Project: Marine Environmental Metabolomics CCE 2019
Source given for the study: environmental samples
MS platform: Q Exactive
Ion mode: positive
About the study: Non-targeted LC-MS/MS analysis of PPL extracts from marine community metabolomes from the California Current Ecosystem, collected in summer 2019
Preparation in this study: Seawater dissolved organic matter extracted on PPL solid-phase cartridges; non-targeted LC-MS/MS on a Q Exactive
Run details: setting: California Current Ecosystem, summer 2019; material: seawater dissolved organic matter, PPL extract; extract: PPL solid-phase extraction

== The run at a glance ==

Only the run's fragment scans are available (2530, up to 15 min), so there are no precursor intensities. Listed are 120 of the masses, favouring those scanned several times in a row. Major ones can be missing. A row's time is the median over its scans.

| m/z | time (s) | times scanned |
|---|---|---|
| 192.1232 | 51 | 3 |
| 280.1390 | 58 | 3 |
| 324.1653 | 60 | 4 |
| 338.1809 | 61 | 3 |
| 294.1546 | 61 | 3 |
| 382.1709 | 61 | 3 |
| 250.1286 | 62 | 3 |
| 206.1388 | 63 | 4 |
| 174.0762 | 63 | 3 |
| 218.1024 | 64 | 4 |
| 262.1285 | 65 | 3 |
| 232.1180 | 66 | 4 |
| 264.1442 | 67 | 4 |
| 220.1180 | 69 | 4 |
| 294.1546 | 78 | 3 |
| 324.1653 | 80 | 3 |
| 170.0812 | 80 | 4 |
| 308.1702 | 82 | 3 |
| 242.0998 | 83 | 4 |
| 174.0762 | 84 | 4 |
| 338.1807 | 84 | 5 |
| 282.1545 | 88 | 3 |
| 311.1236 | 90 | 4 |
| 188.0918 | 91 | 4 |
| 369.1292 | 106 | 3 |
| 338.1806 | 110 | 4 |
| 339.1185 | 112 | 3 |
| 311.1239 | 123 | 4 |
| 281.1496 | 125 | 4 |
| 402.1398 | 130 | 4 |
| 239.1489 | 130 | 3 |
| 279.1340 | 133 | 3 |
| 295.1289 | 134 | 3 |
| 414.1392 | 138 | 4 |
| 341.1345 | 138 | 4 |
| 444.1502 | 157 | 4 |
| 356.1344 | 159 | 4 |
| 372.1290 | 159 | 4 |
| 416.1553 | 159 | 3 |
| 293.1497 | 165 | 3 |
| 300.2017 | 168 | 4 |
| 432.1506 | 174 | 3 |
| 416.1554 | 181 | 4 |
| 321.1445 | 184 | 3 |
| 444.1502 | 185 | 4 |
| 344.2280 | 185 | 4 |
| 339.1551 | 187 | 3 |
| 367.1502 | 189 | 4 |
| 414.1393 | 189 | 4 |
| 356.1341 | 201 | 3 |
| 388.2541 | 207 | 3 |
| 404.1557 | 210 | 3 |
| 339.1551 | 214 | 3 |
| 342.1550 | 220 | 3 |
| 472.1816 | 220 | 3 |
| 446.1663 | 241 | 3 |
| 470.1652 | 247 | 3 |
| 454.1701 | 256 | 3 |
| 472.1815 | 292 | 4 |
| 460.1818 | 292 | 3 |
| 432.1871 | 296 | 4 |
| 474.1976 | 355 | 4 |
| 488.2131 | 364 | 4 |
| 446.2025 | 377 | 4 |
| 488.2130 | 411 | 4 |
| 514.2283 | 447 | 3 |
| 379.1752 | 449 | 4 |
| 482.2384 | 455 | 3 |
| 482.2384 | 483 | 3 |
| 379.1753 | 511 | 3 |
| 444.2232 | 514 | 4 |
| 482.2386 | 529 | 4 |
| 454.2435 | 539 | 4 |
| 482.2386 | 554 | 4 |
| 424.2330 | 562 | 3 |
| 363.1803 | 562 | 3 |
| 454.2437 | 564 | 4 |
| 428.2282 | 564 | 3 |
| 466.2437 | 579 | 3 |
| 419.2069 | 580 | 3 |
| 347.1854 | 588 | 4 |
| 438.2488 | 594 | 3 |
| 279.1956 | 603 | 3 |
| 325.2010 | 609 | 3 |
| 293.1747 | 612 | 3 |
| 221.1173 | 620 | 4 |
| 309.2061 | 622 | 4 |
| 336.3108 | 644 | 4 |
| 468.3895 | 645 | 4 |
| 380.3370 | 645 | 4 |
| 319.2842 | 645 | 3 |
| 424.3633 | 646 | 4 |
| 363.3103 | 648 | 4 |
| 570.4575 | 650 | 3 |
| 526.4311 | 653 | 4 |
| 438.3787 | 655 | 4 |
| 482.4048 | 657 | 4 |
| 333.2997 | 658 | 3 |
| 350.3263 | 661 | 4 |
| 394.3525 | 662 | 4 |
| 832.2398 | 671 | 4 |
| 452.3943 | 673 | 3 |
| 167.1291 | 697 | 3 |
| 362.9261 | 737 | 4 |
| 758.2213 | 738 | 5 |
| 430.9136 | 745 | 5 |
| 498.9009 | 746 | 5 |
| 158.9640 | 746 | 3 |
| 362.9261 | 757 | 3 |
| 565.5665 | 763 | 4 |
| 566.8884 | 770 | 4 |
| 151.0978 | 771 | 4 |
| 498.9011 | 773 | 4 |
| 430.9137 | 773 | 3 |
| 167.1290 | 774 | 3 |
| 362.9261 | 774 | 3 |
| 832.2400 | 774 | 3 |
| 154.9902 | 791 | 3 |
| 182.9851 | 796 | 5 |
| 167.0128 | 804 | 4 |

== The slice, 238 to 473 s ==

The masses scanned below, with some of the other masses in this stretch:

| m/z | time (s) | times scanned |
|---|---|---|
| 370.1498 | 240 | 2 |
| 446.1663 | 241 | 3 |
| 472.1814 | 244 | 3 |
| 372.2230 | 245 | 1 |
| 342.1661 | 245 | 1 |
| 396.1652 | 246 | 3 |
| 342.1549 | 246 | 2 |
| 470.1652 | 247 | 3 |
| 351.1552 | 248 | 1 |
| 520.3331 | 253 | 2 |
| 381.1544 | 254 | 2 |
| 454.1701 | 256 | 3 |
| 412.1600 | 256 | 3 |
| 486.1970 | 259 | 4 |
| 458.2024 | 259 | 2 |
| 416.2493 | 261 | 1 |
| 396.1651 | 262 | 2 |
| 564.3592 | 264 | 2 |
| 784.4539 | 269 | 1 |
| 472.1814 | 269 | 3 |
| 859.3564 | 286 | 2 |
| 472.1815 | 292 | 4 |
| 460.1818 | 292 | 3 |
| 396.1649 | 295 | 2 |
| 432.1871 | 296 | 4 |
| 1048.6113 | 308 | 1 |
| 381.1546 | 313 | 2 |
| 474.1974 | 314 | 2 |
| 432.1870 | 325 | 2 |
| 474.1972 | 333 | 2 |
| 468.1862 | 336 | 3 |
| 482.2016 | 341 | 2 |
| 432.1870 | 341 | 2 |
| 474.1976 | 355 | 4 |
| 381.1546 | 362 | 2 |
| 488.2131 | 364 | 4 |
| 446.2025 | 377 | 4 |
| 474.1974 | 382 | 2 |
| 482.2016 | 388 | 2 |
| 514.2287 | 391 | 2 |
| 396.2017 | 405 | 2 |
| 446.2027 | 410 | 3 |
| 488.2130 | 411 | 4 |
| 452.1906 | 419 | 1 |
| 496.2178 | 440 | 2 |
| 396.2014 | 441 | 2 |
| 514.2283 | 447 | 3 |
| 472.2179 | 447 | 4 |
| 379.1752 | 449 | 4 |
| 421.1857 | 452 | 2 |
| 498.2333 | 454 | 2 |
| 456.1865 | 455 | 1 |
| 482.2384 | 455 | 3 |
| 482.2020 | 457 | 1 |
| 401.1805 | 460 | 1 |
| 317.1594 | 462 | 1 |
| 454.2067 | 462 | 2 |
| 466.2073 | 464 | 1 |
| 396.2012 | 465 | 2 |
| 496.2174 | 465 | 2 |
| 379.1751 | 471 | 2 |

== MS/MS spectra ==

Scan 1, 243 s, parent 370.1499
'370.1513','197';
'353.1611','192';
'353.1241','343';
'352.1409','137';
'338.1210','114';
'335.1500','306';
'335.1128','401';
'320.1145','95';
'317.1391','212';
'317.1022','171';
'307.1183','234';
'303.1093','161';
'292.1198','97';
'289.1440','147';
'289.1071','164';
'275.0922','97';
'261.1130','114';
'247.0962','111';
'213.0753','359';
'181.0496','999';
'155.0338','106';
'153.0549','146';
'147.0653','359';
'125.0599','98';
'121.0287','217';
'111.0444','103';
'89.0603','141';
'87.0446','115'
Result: Ion formula C17H24NO8+; adduct and structure open.
Peak assignments:
370.1513 precursor
353.1241 C17H21O8+
352.1409 C17H22NO7+
335.1128 C17H19O7+
320.1145 C16H18NO6+
317.1022 C17H17O6+
307.1183 C16H19O6+
303.1093 C13H19O8+
292.1198 C15H18NO5+
289.1071 C16H17O5+
275.0922 C15H15O5+
261.1130 C15H17O4+
181.0496 C9H9O4+
155.0338 C7H7O4+
153.0549 C8H9O3+
147.0653 C6H11O4+
125.0599 C7H9O2+
121.0287 C7H5O2+
111.0444 C6H7O2+
89.0603 C4H9O2+
87.0446 C4H7O2+

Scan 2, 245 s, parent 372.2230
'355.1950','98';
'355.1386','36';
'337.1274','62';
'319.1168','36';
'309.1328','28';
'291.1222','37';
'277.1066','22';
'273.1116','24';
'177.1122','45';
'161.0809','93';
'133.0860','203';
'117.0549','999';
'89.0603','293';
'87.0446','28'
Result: [M+NH4]+ of C15H30O9; a weak lead is COC(=O)COCCOCCOCCOCCOCCOCCO or something close to it.
Ranked candidates for C15H30O9 [M+NH4]+:
COC(=O)COCCOCCOCCOCCOCCOCCO: 0.17
O=C(O)CCOCCOCCOCCOCCOCCOCCO: 0.04
something else: 0.79
Peak assignments:
177.1122 C8H17O4+
161.0809 C7H13O4+
133.0860 C6H13O3+
117.0549 C5H9O3+
89.0603 C4H9O2+

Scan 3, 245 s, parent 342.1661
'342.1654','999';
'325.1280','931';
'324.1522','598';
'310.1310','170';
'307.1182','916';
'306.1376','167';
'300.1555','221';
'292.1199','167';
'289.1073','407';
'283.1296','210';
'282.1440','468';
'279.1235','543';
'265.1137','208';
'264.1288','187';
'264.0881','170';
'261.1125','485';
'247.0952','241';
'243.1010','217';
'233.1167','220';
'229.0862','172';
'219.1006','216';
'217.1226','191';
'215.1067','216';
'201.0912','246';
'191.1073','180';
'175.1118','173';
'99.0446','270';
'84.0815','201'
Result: Ion formula probably C15H24N3O6+. This scan alone may not settle the call.

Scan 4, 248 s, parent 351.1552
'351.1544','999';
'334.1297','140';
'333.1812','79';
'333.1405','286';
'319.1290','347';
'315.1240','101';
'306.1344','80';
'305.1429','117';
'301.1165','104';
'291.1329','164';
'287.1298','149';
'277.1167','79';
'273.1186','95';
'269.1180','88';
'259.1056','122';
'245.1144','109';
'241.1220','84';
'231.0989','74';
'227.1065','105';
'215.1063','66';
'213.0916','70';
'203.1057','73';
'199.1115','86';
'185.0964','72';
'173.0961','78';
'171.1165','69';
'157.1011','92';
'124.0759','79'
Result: Mass differences fit NH3 to 334.1297, CH3NO to 306.1344. Fragments with one fitting formula: 157.1011 C12H13+.

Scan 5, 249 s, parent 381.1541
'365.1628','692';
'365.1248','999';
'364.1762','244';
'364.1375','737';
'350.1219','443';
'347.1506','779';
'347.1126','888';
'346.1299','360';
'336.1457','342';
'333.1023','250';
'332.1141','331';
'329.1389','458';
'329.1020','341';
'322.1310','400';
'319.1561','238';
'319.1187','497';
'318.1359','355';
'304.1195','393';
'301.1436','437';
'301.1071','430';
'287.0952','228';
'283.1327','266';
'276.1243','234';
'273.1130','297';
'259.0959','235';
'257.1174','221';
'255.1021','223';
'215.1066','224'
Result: Likely formula C19H24O8 ([M+H]+, ion C19H25O8+).

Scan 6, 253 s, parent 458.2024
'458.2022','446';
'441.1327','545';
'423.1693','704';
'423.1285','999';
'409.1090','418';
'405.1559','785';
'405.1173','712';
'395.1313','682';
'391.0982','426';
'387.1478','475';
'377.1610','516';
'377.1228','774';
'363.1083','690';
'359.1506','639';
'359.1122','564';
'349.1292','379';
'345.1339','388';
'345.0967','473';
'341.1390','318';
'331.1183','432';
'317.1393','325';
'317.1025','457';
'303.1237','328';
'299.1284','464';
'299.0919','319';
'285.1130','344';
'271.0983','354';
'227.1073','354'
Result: Likely formula C21H28O10 ([M+NH4]+, ion C21H32NO10+).

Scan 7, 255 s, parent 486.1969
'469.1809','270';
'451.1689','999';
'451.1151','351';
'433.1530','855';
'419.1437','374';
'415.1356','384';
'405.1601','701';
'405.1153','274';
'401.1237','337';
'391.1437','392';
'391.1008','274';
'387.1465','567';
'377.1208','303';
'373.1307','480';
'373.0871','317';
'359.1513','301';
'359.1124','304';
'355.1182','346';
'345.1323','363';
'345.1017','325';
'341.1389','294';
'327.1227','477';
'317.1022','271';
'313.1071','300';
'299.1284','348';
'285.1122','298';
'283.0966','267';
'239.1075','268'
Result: Ion formula C22H32NO11+; adduct and structure open.

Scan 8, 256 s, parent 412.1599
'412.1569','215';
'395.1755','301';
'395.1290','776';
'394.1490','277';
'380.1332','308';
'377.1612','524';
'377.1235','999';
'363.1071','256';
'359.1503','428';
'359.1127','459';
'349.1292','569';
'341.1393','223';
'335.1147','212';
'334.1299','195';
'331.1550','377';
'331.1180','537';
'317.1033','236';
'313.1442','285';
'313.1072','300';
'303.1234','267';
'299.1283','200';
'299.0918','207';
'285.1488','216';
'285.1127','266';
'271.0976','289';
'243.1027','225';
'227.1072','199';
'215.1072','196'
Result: Likely formula C19H22O9 ([M+NH4]+, ion C19H26NO9+).
Peak assignments:
377.1235 C19H21O8+
359.1127 C19H19O7+
349.1292 C18H21O7+
335.1147 C17H19O7+
334.1299 C17H20NO6+
331.1180 C18H19O6+
317.1033 C17H17O6+
313.1072 C18H17O5+
303.1234 C17H19O5+
299.1283 C18H19O4+
299.0918 C17H15O5+
285.1488 C18H21O3+
285.1127 C17H17O4+
271.0976 C16H15O4+
243.1027 C15H15O3+
227.1072 C15H15O2+
215.1072 C14H15O2+

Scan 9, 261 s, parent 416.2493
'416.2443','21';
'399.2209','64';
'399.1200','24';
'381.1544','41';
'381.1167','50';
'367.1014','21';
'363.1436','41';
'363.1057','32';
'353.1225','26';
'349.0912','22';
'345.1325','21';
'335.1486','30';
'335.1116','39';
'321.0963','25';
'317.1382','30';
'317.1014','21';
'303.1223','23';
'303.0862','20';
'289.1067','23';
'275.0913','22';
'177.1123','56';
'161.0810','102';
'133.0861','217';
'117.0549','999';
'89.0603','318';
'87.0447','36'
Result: [M+NH4]+ of C17H34O10; a weak lead is COC(=O)COCCOCCOCCOCCOCCOCCOCCO or something close to it. Likely class: Carboxylic acids and derivatives.
Ranked candidates for C17H34O10 [M+NH4]+:
COC(=O)COCCOCCOCCOCCOCCOCCOCCO: 0.38
something else: 0.62
Peak assignments:
177.1123 C8H17O4+
161.0810 C7H13O4+
133.0861 C6H13O3+
117.0549 C5H9O3+
89.0603 C4H9O2+

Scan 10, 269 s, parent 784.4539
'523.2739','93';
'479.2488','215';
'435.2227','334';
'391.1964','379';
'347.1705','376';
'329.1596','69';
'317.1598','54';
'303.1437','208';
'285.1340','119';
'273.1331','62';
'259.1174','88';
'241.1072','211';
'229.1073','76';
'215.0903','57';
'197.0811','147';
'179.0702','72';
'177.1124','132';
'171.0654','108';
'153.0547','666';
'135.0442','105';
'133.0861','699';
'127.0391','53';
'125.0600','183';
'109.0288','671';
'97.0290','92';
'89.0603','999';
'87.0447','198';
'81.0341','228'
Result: Fragments with one fitting formula: 125.0600 C7H9O2+, 109.0288 C6H5O2+, 97.0290 C5H5O2+, 89.0603 C4H9O2+, 87.0447 C4H7O2+, 81.0341 C5H5O+.

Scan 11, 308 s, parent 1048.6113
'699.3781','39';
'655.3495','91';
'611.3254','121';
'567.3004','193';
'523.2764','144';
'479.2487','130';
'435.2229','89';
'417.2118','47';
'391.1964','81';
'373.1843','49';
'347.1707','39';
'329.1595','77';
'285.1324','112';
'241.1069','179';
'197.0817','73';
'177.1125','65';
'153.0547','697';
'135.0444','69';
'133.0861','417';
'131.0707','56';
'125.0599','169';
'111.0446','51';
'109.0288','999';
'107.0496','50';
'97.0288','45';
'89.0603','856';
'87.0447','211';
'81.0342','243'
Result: Fragments with one fitting formula: 131.0707 C6H11O3+, 111.0446 C6H7O2+, 109.0288 C6H5O2+, 89.0603 C4H9O2+, 87.0447 C4H7O2+, 81.0342 C5H5O+.

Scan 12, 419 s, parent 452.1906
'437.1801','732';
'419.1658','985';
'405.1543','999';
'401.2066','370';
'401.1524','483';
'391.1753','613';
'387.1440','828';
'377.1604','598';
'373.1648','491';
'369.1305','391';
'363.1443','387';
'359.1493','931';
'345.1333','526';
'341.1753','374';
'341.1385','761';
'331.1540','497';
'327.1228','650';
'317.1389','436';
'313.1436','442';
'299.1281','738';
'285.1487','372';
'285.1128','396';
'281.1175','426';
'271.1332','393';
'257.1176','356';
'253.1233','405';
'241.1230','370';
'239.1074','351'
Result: Likely metal adduct ion.

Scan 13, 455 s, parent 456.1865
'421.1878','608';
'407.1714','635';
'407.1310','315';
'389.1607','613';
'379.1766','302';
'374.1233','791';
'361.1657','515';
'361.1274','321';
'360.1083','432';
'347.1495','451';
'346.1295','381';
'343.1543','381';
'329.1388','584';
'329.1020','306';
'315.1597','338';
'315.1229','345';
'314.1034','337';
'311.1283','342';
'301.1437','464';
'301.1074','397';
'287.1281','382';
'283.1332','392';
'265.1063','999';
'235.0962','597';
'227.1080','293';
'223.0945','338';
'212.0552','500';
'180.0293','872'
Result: Ion formula probably C21H30NO10+.
Peak assignments:
379.1766 C20H27O7+
374.1233 C19H20NO7+
361.1657 C20H25O6+
360.1083 C18H18NO7+
347.1495 C19H23O6+
346.1295 C18H20NO6+
343.1543 C20H23O5+
329.1388 C19H21O5+
329.1020 C18H17O6+
315.1597 C19H23O4+
315.1229 C18H19O5+
311.1283 C19H19O4+
301.1437 C18H21O4+
287.1281 C17H19O4+
283.1332 C18H19O3+
227.1080 C15H15O2+
180.0293 C8H6NO4+

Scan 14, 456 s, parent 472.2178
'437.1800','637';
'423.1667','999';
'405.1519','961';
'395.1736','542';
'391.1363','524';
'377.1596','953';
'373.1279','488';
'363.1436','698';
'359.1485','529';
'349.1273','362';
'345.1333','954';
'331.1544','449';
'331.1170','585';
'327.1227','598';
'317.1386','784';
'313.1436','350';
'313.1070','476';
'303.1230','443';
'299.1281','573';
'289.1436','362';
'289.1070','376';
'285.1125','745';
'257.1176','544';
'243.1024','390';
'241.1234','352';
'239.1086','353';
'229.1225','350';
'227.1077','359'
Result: Likely formula C22H30O10 ([M+NH4]+, ion C22H34NO10+).

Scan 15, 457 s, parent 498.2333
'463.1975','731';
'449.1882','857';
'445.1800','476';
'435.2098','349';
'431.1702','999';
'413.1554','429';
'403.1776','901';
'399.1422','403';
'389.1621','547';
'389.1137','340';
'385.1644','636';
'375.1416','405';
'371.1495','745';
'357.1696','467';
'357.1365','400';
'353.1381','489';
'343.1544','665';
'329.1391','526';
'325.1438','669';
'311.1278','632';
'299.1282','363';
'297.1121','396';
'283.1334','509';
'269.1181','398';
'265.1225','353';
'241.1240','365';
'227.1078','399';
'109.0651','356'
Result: Ion formula probably C24H36NO10+.

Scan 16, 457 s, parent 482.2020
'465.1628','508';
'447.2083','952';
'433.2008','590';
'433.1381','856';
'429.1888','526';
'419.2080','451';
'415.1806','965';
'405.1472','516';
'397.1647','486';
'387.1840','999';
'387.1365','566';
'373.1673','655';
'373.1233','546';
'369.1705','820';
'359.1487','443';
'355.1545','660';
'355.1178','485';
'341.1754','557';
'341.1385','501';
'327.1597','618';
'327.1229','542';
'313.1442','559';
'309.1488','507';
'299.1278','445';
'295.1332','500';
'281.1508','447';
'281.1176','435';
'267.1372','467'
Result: Likely formula C23H28O10 ([M+NH4]+, ion C23H32NO10+).

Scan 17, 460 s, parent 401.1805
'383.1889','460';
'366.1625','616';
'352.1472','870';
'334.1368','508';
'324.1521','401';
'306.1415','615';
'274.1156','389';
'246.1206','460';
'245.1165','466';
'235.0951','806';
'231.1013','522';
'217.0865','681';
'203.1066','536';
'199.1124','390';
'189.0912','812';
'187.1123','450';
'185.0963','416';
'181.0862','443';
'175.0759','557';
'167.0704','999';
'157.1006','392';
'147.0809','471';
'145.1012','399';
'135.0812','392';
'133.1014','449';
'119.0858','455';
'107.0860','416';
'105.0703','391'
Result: Ion formula probably C19H29O9+.
Ranked candidates for C19H28O9 [M+H]+:
Hexose +, CC1=CC(=O)CC(C)(C)C1(O)C=CC(=O)COC1OC(CO)C(O)C(O)C1O: 0.13
CC(=O)OC1CC2C(C)(O)CC3OC(=O)C(C)C3C(OC(C)=O)C2(O)C1(C)O: 0.04
something else: 0.83
Peak assignments:
217.0865 C13H13O3+
203.1066 C13H15O2+
199.1124 C14H15O+
189.0912 C12H13O2+
187.1123 C13H15O+
185.0963 C13H13O+
181.0862 C10H13O3+
175.0759 C11H11O2+
167.0704 C9H11O3+
147.0809 C10H11O+
145.1012 C11H13+
135.0812 C9H11O+
133.1014 C10H13+
119.0858 C9H11+
107.0860 C8H11+
105.0703 C8H9+

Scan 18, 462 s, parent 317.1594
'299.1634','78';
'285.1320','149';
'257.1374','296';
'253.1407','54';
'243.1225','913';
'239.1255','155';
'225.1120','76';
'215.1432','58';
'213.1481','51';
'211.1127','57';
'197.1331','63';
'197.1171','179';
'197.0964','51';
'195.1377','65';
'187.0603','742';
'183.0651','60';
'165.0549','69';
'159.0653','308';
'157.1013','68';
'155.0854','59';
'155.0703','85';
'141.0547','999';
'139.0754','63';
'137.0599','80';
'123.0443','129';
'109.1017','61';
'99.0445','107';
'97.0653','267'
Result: Likely formula C15H24O7 ([M+H]+, ion C15H25O7+).
Peak assignments:
197.1171 C11H17O3+
197.0964 C14H13O+
187.0603 C8H11O5+
183.0651 C9H11O4+
165.0549 C9H9O3+
159.0653 C7H11O4+
157.1013 C12H13+
155.0854 C12H11+
155.0703 C8H11O3+
141.0547 C7H9O3+
139.0754 C8H11O2+
137.0599 C8H9O2+
123.0443 C7H7O2+
109.1017 C8H13+
99.0445 C5H7O2+
97.0653 C6H9O+

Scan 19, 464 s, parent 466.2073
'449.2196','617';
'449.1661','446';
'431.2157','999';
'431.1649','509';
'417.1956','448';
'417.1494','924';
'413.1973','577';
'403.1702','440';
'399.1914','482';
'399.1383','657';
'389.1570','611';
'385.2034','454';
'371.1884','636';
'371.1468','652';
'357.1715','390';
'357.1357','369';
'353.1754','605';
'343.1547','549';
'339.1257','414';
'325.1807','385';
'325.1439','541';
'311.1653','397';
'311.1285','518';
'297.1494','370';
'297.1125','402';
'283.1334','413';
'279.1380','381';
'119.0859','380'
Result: Ion formula C23H32NO9+; adduct and structure open.

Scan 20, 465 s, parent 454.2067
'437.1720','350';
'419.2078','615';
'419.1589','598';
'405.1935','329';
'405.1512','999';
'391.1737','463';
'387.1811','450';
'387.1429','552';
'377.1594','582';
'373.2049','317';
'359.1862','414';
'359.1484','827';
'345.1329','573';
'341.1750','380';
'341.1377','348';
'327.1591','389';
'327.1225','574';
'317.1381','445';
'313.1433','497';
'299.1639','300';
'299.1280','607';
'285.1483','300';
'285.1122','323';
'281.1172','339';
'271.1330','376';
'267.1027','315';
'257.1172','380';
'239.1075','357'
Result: Likely formula C22H28O9 ([M+NH4]+, ion C22H32NO9+).

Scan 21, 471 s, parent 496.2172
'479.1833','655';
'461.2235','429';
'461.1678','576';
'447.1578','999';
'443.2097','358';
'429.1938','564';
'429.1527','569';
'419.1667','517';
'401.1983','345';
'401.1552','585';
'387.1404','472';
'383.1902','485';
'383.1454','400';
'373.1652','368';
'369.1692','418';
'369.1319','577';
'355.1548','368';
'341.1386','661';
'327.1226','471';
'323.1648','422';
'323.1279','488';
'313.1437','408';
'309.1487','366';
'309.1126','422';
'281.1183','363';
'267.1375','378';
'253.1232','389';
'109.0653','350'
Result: Ion formula C24H34NO10+; adduct and structure open.

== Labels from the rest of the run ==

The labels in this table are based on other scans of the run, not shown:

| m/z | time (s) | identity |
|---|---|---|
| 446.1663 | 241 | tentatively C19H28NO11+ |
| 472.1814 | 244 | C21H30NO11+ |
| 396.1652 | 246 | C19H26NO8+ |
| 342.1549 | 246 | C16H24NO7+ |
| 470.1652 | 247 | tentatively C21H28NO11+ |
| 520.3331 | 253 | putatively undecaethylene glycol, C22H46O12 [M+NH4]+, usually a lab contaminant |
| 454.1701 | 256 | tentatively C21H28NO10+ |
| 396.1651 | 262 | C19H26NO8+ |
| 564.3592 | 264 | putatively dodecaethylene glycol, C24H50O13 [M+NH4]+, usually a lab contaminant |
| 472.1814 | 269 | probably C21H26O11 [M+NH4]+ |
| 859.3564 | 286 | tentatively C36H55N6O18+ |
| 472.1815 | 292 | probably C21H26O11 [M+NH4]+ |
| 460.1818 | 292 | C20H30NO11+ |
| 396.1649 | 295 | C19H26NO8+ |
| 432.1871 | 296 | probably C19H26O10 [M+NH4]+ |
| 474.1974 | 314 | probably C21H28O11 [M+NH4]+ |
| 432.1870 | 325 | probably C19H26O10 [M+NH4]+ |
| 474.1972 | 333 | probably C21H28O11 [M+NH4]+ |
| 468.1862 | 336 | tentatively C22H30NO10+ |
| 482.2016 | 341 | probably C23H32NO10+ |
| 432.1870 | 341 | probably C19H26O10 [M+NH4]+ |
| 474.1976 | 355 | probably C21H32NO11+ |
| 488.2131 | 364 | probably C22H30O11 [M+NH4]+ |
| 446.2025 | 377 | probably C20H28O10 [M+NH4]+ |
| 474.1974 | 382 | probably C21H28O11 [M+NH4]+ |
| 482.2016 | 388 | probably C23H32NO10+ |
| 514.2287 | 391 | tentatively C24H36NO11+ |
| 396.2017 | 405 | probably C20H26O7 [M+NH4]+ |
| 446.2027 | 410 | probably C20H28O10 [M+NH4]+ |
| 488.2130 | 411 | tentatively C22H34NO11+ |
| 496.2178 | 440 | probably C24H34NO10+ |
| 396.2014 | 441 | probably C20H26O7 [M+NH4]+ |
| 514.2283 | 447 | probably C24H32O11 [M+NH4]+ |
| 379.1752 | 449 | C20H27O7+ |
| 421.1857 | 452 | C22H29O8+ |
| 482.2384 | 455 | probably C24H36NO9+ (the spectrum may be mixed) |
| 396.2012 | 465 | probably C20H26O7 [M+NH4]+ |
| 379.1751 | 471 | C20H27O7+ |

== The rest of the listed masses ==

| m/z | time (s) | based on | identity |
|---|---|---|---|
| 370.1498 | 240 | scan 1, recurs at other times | C17H24NO8+ (perhaps background, or a peak's tail) |
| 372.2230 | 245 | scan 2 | tentatively COC(=O)COCCOCCOCCOCCOCCOCCO or an isomer, C15H30O9 [M+NH4]+, usually a lab contaminant |
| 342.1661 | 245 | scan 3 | tentatively C15H24N3O6+ |
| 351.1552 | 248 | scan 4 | unlabelled |
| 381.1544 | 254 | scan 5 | probably C19H24O8 [M+H]+ |
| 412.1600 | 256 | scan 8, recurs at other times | probably C19H22O9 [M+NH4]+ (perhaps background, or a peak's tail) |
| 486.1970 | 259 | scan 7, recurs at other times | probably C22H32NO11+ (perhaps background, or a peak's tail) |
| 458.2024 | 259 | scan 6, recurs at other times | probably C21H28O10 [M+NH4]+ (perhaps background, or a peak's tail) |
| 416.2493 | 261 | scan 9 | tentatively COC(=O)COCCOCCOCCOCCOCCOCCOCCO or an isomer, C17H34O10 [M+NH4]+, usually a lab contaminant |
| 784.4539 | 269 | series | likely an ethoxylated polymer, one of a series 44.026 Da apart in neutral mass |
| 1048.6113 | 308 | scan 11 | unlabelled |
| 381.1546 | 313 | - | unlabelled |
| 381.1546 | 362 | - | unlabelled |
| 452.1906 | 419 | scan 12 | probably a metal adduct ion |
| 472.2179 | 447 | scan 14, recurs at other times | probably C22H30O10 [M+NH4]+ (perhaps background, or a peak's tail) |
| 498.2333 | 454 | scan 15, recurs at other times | tentatively C24H36NO10+ (perhaps background, or a peak's tail) |
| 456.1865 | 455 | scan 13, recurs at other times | tentatively C21H30NO10+ (perhaps background, or a peak's tail) |
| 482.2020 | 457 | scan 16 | probably C23H28O10 [M+NH4]+ |
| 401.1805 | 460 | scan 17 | tentatively C19H29O9+ |
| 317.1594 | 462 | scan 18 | probably C15H24O7 [M+H]+ |
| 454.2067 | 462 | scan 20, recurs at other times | probably C22H28O9 [M+NH4]+ (perhaps background, or a peak's tail) |
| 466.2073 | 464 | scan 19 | probably C23H32NO9+ |
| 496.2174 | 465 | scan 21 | probably C24H34NO10+ |